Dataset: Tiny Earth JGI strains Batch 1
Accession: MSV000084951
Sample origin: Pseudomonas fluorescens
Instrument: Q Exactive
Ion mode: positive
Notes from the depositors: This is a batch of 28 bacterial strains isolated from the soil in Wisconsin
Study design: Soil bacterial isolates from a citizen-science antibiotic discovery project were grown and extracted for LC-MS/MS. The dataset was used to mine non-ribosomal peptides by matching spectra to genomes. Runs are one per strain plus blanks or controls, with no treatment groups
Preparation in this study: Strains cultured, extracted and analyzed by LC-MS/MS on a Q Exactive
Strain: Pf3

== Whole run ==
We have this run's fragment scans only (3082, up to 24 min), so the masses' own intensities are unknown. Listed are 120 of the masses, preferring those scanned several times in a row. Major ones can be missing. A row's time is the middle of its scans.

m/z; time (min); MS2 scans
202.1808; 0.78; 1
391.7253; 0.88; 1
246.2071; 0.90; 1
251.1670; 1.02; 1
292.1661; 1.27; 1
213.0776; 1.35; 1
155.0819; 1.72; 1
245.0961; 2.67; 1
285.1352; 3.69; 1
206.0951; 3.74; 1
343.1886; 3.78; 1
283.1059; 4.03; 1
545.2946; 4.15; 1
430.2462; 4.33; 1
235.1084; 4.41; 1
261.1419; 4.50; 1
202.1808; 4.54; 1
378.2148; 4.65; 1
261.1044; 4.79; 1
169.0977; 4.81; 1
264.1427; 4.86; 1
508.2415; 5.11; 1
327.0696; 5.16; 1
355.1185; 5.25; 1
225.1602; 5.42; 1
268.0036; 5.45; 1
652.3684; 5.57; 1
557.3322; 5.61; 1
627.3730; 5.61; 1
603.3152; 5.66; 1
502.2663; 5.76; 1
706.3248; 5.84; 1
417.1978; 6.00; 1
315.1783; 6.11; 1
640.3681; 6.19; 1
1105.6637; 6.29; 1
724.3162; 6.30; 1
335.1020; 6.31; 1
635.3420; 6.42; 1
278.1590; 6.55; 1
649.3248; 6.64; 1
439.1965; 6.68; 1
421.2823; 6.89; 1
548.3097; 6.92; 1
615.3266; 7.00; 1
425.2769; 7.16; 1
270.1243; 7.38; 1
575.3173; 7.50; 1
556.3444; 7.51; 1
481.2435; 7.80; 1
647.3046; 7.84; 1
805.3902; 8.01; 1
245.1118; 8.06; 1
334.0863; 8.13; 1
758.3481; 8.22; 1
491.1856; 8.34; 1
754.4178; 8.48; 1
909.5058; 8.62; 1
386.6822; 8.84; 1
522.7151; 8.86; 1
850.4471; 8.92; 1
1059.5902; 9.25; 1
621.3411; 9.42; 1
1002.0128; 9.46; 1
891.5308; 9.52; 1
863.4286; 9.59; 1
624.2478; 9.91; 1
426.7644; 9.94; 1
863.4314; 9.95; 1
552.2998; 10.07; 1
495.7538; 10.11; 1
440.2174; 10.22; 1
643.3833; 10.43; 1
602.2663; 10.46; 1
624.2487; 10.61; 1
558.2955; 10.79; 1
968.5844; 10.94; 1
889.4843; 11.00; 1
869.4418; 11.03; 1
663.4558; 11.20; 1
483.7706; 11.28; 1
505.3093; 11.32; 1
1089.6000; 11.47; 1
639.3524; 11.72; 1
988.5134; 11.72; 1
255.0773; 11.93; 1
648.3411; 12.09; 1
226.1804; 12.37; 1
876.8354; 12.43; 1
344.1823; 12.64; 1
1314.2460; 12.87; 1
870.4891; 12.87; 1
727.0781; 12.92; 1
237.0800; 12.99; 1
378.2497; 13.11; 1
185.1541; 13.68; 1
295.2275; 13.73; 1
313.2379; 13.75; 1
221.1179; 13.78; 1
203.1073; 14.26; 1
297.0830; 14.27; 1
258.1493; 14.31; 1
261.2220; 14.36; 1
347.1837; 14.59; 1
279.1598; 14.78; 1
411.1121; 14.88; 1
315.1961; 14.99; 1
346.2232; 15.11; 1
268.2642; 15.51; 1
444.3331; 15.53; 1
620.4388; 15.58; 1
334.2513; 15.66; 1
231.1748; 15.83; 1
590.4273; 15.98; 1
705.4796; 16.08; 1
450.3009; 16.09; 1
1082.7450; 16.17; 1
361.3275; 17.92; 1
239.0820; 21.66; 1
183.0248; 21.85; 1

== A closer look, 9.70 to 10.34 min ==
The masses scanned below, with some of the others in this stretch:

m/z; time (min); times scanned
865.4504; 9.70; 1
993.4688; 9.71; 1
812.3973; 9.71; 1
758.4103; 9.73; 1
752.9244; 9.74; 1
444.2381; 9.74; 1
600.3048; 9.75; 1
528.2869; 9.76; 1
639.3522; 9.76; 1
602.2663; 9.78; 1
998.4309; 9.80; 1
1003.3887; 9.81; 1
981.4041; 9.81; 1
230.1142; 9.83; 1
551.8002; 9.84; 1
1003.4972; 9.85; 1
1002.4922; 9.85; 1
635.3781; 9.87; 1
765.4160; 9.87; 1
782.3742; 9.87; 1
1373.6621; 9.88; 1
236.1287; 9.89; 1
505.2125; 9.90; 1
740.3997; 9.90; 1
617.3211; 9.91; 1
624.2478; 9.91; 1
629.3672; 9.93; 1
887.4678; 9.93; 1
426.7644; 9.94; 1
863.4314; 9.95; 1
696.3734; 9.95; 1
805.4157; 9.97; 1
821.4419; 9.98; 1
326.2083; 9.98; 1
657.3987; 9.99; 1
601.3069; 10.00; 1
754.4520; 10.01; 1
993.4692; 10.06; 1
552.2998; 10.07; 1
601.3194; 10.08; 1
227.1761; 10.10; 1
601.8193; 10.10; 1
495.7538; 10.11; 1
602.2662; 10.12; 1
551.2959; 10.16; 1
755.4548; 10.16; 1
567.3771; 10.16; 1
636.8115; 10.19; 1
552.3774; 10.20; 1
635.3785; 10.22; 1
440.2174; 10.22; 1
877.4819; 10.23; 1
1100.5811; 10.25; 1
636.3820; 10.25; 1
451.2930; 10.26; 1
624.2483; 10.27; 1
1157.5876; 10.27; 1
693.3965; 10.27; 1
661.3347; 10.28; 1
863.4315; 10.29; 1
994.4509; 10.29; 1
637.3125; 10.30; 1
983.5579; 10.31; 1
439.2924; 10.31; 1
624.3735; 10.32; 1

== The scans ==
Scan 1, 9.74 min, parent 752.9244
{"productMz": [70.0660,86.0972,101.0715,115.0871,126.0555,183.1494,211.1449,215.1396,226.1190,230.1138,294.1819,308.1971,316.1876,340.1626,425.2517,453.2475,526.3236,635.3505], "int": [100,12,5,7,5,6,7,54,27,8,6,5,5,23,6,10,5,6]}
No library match. No formula scored well. Fragments with one fitting formula: 115.0871 C5H11N2O+, 86.0972 C5H12N+.

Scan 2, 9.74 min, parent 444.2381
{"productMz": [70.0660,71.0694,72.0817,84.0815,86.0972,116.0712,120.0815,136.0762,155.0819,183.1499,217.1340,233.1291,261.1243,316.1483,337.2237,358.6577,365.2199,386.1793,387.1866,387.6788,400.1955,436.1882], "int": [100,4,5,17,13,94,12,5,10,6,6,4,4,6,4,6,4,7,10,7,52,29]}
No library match. No formula scored well. Fragments with one fitting formula: 155.0819 C7H11N2O2+, 136.0762 C8H10NO+, 120.0815 C8H10N+, 116.0712 C5H10NO2+, 86.0972 C5H12N+, 84.0815 C5H10N+.

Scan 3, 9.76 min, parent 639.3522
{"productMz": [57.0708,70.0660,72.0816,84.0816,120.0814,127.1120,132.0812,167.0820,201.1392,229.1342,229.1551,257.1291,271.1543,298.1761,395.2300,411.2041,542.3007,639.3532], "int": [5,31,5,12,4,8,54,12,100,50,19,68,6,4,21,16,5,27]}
Ion C33H47N6O7+, likely [M+H]+ of C33H46N6O7; structure open.
Assigned peaks: 57.0708: C4H9+; 70.0660: C4H8N+; 72.0816: C4H10N+; 84.0816: C5H10N+; 120.0814: C8H10N+; 127.1120: C8H15O+; 132.0812: C9H10N+; 167.0820: C8H11N2O2+; 201.1392: C13H17N2+; 229.1342: C14H17N2O+; 229.1551: C11H21N2O3+; 257.1291: C15H17N2O2+; 271.1543: C14H23O5+; 395.2300: C19H31N4O5+; 411.2041: C22H27N4O4+; 639.3532: C33H47N6O7+ (precursor)

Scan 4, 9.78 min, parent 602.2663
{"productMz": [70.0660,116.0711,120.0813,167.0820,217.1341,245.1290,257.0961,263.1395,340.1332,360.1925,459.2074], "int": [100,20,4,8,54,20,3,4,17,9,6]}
Ion C29H40N5O7S+, likely [M+H]+ of C29H39N5O7S; structure open.
Possible structures for C29H39N5O7S [M+H]+ (probability): CSCCC(NC(=O)C1CCC(=O)N1)C(=O)N1CCCC1C(=O)NC(Cc1ccccc1)C(=O)N1CCCC1C(=O)O (in silico): 0.21; other: 0.79
Assigned peaks: 70.0660: C4H8N+; 116.0711: C5H10NO2+; 120.0813: C8H10N+; 167.0820: C8H11N2O2+; 217.1341: C13H17N2O+; 245.1290: C14H17N2O2+; 340.1332: C15H22N3O4S+; 459.2074: C23H31N4O4S+

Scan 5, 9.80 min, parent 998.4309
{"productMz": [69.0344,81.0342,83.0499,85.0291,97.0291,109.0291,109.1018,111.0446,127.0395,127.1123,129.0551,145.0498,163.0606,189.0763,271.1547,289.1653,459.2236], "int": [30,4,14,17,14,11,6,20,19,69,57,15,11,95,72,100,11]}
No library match. No formula scored well. Fragments with one fitting formula: 163.0606 C6H11O5+, 129.0551 C6H9O3+, 127.1123 C8H15O+, 127.0395 C6H7O3+, 111.0446 C6H7O2+, 109.1018 C8H13+, 109.0291 C6H5O2+, 97.0291 C5H5O2+, 85.0291 C4H5O2+, 83.0499 C5H7O+.

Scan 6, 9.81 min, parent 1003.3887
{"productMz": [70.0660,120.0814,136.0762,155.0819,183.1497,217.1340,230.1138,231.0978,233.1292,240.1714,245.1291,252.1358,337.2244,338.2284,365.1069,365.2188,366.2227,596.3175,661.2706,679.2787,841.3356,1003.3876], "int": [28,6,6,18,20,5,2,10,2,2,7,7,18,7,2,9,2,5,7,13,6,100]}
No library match. No formula scored well. Mass differences fit C6H10O5 to 841.3356. Fragments with one fitting formula: 155.0819 C7H11N2O2+, 136.0762 C8H10NO+, 120.0814 C8H10N+.

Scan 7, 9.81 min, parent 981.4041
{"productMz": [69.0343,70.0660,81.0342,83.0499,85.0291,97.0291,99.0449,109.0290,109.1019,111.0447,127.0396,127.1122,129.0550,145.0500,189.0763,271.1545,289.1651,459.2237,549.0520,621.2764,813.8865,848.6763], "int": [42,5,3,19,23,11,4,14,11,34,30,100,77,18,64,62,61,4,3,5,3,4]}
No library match. No formula scored well. Fragments with one fitting formula: 145.0500 C6H9O4+, 129.0550 C6H9O3+, 127.1122 C8H15O+, 127.0396 C6H7O3+, 111.0447 C6H7O2+, 109.1019 C8H13+, 109.0290 C6H5O2+, 97.0291 C5H5O2+, 85.0291 C4H5O2+, 83.0499 C5H7O+.

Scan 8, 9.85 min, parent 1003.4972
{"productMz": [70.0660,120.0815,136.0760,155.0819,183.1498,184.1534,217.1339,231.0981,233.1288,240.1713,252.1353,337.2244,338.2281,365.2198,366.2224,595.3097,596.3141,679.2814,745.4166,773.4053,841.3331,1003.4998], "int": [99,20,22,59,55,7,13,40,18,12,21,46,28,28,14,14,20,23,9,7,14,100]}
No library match. No formula scored well. Fragments with one fitting formula: 155.0819 C7H11N2O2+, 136.0760 C8H10NO+, 120.0815 C8H10N+.

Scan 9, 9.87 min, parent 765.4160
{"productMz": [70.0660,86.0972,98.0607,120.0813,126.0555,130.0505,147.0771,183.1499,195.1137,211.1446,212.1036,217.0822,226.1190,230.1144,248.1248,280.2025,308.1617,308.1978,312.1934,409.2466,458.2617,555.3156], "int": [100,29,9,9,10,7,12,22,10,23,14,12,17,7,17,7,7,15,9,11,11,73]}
Ion C35H57N8O11+, likely [M+H]+ of C35H56N8O11; structure open.
Assigned peaks: 70.0660: C4H8N+; 86.0972: C5H12N+; 98.0607: C5H8NO+; 120.0813: C8H10N+; 126.0555: C6H8NO2+; 130.0505: C5H8NO3+; 147.0771: C5H11N2O3+; 183.1499: C10H19N2O+; 195.1137: C10H15N2O2+; 211.1446: C11H19N2O2+; 212.1036: C9H14N3O3+; 217.0822: C8H13N2O5+; 226.1190: C10H16N3O3+; 230.1144: C9H16N3O4+; 248.1248: C9H18N3O5+; 280.2025: C15H26N3O2+; 308.1617: C15H22N3O4+; 308.1978: C16H26N3O3+; 555.3156: C25H43N6O8+

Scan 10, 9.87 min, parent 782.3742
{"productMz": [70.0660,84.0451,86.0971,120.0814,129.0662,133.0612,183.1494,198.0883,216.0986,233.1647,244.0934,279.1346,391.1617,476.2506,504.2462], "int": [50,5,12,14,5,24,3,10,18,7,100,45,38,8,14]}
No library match. No formula scored well. Fragments with one fitting formula: 120.0814 C8H10N+, 86.0971 C5H12N+.

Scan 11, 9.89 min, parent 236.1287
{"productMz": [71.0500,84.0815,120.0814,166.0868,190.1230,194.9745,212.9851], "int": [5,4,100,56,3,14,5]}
Neutral formula C13H17NO3 ([M+H]+); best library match Phe-C4:0, SMILES CCCC(=O)NC(Cc1ccccc1)C(=O)O. Regioisomers cannot be ruled out by MS2.
Assigned peaks: 71.0500: C4H7O+; 120.0814: C8H10N+ phenylalanine immonium; 166.0868: C9H12NO2+ (C4H6O lost); 190.1230: C12H16NO+ (CH2O2 lost)

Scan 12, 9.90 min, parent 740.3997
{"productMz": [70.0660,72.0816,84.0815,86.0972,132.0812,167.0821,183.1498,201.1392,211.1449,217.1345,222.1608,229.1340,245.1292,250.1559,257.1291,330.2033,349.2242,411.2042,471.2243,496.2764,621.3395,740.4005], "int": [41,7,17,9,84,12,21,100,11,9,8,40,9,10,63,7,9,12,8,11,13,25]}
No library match. No formula scored well. Fragments with one fitting formula: 167.0821 C8H11N2O2+, 132.0812 C9H10N+, 86.0972 C5H12N+, 84.0815 C5H10N+, 72.0816 C4H10N+.

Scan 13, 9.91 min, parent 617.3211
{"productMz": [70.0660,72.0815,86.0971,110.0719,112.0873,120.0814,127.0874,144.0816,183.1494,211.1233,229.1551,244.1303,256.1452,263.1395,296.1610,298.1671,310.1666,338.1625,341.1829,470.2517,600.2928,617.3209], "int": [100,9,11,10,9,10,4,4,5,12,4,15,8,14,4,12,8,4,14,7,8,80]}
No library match. No formula scored well. Fragments with one fitting formula: 120.0814 C8H10N+, 112.0873 C5H10N3+, 110.0719 C5H8N3+, 86.0971 C5H12N+, 72.0815 C4H10N+.

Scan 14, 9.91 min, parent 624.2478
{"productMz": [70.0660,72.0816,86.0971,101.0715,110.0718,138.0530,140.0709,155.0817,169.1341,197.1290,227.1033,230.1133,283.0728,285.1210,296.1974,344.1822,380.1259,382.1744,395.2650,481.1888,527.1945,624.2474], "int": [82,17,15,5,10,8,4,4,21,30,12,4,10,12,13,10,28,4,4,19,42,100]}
Ion C29H39N5NaO7S+, likely [M+Na]+ of C29H39N5O7S; structure open.
Possible structures for C29H39N5O7S [M+Na]+ (probability): CSCCC(NC(=O)C1CCC(=O)N1)C(=O)N1CCCC1C(=O)NC(Cc1ccccc1)C(=O)N1CCCC1C(=O)O (in silico): 0.16; other: 0.84
Assigned peaks: 70.0660: C4H8N+; 72.0816: C4H10N+; 86.0971: C5H12N+; 101.0715: C4H9N2O+; 110.0718: C5H8N3+; 138.0530: C5H9NNaO2+; 140.0709: C7H10NO2+; 155.0817: C7H11N2O2+; 169.1341: C9H17N2O+; 197.1290: C10H17N2O2+; 227.1033: C10H15N2O4+; 285.1210: C11H17N4O5+; 296.1974: C15H26N3O3+; 344.1822: C15H26N3O6+; 481.1888: C23H30N4NaO4S+; 527.1945: C24H32N4NaO6S+ (C5H7NO lost); 624.2474: C29H39N5NaO7S+ (precursor)

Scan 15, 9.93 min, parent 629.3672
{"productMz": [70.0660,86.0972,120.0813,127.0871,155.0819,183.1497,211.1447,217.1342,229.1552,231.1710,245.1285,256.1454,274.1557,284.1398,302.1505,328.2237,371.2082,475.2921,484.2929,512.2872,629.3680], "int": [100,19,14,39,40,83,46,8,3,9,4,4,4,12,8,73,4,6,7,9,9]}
Ion C32H49N6O7+, likely [M+H]+ of C32H48N6O7; structure open. Class: Polypeptides.
Possible structures for C32H48N6O7 [M+H]+ (probability): CCC(C)C(NC(=O)C1CCCN1C(=O)C(Cc1ccccc1)NC(=O)C1CCCN1C(=O)CN)C(=O)NC(C(=O)O)C(C)C: 0.44; CC(C)CC(NC(=O)C1CCCN1C(=O)C(Cc1ccccc1)NC(=O)C1CCCN1C(=O)CN)C(=O)NC(C(=O)O)C(C)C (in silico): 0.07; other: 0.49
Assigned peaks: 70.0660: C4H8N+; 86.0972: C5H12N+; 120.0813: C8H10N+; 127.0871: C6H11N2O+; 155.0819: C7H11N2O2+; 183.1497: C10H19N2O+; 211.1447: C11H19N2O2+; 217.1342: C13H17N2O+; 231.1710: C11H23N2O3+; 245.1285: C14H17N2O2+; 274.1557: C15H20N3O2+; 284.1398: C16H18N3O2+; 302.1505: C16H20N3O3+; 328.2237: C16H30N3O4+; 475.2921: C25H39N4O5+; 484.2929: C26H38N5O4+; 512.2872: C27H38N5O5+; 629.3680: C32H49N6O7+ (precursor)

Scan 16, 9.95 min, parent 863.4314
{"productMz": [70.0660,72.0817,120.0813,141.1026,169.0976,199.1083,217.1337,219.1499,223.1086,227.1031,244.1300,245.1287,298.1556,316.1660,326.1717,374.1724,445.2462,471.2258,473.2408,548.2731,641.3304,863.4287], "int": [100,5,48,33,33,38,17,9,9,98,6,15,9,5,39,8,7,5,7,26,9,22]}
Ion C43H59N8O11+, likely [M+H]+ of C43H58N8O11; structure open.
Assigned peaks: 70.0660: C4H8N+; 72.0817: C4H10N+; 120.0813: C8H10N+; 141.1026: C7H13N2O+; 169.0976: C8H13N2O2+; 199.1083: C9H15N2O3+; 217.1337: C13H17N2O+; 219.1499: C13H19N2O+; 223.1086: C11H15N2O3+; 227.1031: C10H15N2O4+; 244.1300: C10H18N3O4+; 245.1287: C14H17N2O2+; 298.1556: C17H20N3O2+; 316.1660: C17H22N3O3+; 326.1717: C15H24N3O5+; 374.1724: C19H24N3O5+; 548.2731: C26H38N5O8+; 641.3304: C32H45N6O8+; 863.4287: C43H59N8O11+ (precursor)

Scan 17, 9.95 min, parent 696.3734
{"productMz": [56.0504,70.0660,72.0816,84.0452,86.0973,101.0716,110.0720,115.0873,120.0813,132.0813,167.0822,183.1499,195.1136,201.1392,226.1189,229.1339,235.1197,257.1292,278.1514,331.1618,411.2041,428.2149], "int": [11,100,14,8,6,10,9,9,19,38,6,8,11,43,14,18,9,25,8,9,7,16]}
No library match. No formula scored well. Fragments with one fitting formula: 167.0822 C8H11N2O2+, 132.0813 C9H10N+, 120.0813 C8H10N+, 115.0873 C5H11N2O+, 110.0720 C5H8N3+, 101.0716 C4H9N2O+.

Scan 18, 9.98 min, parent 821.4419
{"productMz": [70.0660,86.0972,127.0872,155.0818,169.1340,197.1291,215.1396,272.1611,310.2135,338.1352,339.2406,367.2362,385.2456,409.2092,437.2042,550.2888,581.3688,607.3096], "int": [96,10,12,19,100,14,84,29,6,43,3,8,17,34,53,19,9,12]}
Ion C38H61N8O12+, likely [M+H]+ of C38H60N8O12; structure open.
Possible structures for C38H60N8O12 [M+H]+ (probability): CC(C)CC(NC(=O)C(NC(=O)C1CCCN1C(=O)C(CCC(=O)O)NC(=O)C1CCC(=O)N1)C(C)C)C(=O)NCC(=O)N1CCCC1C(=O)NC(C(=O)O)C(C)C (in silico): 0.19; other: 0.81
Assigned peaks: 70.0660: C4H8N+; 86.0972: C5H12N+; 127.0872: C6H11N2O+; 155.0818: C7H11N2O2+; 169.1340: C9H17N2O+; 197.1291: C10H17N2O2+; 215.1396: C10H19N2O3+; 272.1611: C12H22N3O4+; 310.2135: C16H28N3O3+; 338.1352: C15H20N3O6+; 607.3096: C28H43N6O9+

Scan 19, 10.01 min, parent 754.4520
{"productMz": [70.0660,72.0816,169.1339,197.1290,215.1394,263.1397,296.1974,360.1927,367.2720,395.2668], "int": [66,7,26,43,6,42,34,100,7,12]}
Composition C39H60N7O8+; not identified further. Class: Polypeptides.
Assigned peaks: 70.0660: C4H8N+; 72.0816: C4H10N+; 169.1339: C9H17N2O+; 197.1290: C10H17N2O2+; 215.1394: C10H19N2O3+; 263.1397: C14H19N2O3+; 296.1974: C15H26N3O3+; 360.1927: C19H26N3O4+; 367.2720: C19H35N4O3+; 395.2668: C20H35N4O4+

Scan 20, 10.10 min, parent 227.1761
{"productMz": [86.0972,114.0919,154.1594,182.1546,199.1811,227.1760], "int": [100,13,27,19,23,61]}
Composition C12H23N2O2+; not identified further.
Assigned peaks: 86.0972: C5H12N+; 114.0919: C6H12NO+; 154.1594: C10H20N+ (C2H3NO2 lost); 182.1546: C11H20NO+ (CH3NO lost); 199.1811: C11H23N2O+ (CO lost); 227.1760: C12H23N2O2+ (precursor)

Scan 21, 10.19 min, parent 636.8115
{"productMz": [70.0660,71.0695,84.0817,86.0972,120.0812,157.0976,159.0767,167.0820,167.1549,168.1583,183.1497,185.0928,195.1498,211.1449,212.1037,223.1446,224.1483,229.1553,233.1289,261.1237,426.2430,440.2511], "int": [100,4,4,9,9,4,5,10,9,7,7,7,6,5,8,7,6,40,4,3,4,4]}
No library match. No formula scored well. Fragments with one fitting formula: 167.1549 C10H19N2+, 167.0820 C8H11N2O2+, 159.0767 C6H11N2O3+, 120.0812 C8H10N+, 86.0972 C5H12N+.

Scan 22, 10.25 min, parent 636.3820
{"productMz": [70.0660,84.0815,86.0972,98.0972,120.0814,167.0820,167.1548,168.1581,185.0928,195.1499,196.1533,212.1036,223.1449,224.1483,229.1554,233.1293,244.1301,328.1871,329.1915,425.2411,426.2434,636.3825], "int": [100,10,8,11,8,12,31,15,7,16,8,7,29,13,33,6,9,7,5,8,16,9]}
Best ion formula, uncertain: C31H51N6O8+. The selected precursor is its M+1 isotope peak.

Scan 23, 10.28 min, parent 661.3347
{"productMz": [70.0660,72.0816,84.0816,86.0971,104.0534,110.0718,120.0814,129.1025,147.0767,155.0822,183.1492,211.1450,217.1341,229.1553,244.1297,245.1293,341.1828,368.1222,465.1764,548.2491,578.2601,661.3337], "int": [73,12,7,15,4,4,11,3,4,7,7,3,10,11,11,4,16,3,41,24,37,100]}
Ion C33H46N6NaO7+, likely [M+Na]+ of C33H46N6O7; structure open. This ion alone may not settle the call.
Assigned peaks: 70.0660: C4H8N+; 72.0816: C4H10N+; 84.0816: C5H10N+; 86.0971: C5H12N+; 110.0718: C5H8N3+; 120.0814: C8H10N+; 147.0767: C5H11N2O3+; 155.0822: C7H11N2O2+; 183.1492: C10H19N2O+; 211.1450: C11H19N2O2+; 217.1341: C13H17N2O+; 229.1553: C11H21N2O3+; 244.1297: C10H18N3O4+; 245.1293: C14H17N2O2+; 341.1828: C15H25N4O5+; 465.1764: C22H26N4NaO6+; 548.2491: C27H35N5NaO6+; 578.2601: C28H37N5NaO7+ (C5H9N lost); 661.3337: C33H46N6NaO7+ (precursor)

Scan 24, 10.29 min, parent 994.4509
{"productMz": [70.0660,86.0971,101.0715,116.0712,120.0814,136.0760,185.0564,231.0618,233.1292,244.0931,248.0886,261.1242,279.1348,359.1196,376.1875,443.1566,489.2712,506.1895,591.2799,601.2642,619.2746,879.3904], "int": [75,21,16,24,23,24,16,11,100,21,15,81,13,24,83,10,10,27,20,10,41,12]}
Best ion formula, uncertain: C45H65N9NaO15+. This ion alone may not settle the call.
Assigned peaks: 70.0660: C4H8N+; 86.0971: C5H12N+; 101.0715: C4H9N2O+; 116.0712: C5H10NO2+; 120.0814: C8H10N+; 136.0760: C8H10NO+; 185.0564: C7H9N2O4+; 233.1292: C13H17N2O2+; 248.0886: C8H14N3O6+; 261.1242: C14H17N2O3+

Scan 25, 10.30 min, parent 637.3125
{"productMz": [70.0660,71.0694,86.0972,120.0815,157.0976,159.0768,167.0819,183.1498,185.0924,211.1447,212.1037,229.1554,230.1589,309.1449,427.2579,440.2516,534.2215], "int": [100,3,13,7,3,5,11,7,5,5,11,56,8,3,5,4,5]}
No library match. No formula scored well. Fragments with one fitting formula: 167.0819 C8H11N2O2+, 120.0815 C8H10N+, 86.0972 C5H12N+.

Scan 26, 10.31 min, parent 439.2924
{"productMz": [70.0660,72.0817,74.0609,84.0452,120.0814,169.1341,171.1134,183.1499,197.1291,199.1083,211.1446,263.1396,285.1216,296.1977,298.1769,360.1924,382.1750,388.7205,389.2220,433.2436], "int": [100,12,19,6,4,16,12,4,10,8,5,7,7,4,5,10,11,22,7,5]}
Ion C22H39N4O5+, likely [M+H]+ of C22H38N4O5; structure open. This scan alone may not settle the call.
Possible structures for C22H38N4O5 [M+H]+ (probability): CC(C)CC(N)C(=O)N1CCCC1C(=O)N1CCCC1C(=O)NC(CC(C)C)C(=O)O: 0.04; CCC(C)C(NC(=O)C1CCCN1C(=O)C1CCCN1C(=O)C(N)CC(C)C)C(=O)O (in silico): 0.04; CCC(C)C(N)C(=O)N1CCCC1C(=O)N1CCCC1C(=O)NC(C(=O)O)C(C)CC (in silico): 0.03; other: 0.89
Assigned peaks: 70.0660: C4H8N+; 72.0817: C4H10N+; 74.0609: C3H8NO+; 84.0452: C4H6NO+; 169.1341: C9H17N2O+; 171.1134: C8H15N2O2+; 197.1291: C10H17N2O2+; 199.1083: C9H15N2O3+; 211.1446: C11H19N2O2+; 263.1396: C14H19N2O3+; 298.1769: C14H24N3O4+

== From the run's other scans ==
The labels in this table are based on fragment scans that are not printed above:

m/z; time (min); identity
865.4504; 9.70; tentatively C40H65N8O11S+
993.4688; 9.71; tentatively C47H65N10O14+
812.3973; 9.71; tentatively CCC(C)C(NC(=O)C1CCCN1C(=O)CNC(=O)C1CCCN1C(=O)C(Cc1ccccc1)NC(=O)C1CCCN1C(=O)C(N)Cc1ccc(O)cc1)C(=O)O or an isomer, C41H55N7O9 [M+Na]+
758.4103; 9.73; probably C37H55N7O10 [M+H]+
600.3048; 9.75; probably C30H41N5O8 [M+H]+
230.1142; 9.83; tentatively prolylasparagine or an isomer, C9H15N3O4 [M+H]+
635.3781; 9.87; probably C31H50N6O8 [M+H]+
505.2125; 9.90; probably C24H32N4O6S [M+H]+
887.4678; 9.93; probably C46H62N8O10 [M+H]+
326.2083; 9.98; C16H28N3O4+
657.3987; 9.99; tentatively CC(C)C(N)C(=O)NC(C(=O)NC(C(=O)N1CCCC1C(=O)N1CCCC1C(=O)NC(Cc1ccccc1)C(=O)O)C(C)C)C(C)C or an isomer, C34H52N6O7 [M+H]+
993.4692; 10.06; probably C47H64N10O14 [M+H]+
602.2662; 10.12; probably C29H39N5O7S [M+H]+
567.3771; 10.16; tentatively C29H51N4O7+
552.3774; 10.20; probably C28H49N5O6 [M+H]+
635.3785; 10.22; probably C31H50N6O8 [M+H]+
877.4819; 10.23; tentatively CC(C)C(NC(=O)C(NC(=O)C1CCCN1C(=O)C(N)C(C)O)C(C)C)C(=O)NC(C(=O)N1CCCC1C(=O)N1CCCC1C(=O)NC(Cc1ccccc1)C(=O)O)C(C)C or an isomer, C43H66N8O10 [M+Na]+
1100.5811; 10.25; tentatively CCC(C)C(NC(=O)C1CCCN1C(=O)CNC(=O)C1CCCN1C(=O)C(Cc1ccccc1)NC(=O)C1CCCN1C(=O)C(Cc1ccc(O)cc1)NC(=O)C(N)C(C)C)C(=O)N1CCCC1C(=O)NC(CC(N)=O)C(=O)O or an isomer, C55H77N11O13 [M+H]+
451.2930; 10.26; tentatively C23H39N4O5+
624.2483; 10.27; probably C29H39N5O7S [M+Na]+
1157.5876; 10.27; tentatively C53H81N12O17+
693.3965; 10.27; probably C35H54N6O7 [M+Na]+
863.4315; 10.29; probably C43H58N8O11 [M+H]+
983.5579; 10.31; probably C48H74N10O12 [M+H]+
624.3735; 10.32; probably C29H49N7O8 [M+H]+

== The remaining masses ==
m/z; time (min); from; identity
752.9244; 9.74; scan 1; unassigned
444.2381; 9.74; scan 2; unassigned
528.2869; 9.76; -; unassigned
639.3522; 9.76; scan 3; probably C33H46N6O7 [M+H]+
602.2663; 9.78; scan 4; probably C29H39N5O7S [M+H]+
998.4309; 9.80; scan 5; unassigned
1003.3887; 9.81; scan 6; unassigned
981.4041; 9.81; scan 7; unassigned
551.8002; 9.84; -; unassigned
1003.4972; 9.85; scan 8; unassigned
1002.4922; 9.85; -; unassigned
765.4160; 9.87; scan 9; probably C35H56N8O11 [M+H]+
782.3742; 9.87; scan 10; unassigned
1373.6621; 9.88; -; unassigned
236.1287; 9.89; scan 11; putatively Phe-C4:0, C13H17NO3 [M+H]+
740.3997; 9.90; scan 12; unassigned
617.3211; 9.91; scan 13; unassigned
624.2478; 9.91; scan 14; probably C29H39N5O7S [M+Na]+
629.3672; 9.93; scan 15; probably C32H48N6O7 [M+H]+
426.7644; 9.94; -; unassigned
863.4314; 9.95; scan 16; probably C43H58N8O11 [M+H]+
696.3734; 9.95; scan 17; unassigned
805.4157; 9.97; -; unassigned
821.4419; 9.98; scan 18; probably C38H60N8O12 [M+H]+
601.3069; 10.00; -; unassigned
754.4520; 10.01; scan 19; C39H60N7O8+
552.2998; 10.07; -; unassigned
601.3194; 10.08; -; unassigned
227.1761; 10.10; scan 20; C12H23N2O2+
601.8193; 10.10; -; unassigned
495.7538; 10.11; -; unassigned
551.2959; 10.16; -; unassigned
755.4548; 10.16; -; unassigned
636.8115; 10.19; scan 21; unassigned
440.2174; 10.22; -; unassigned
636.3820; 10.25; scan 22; perhaps an isotope peak of C31H51N6O8+
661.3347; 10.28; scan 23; probably C33H46N6O7 [M+Na]+
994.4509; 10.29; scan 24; tentatively C45H65N9NaO15+
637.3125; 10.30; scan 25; unassigned
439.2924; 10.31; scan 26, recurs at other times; probably C22H38N4O5 [M+H]+ (perhaps background, or a peak's tail)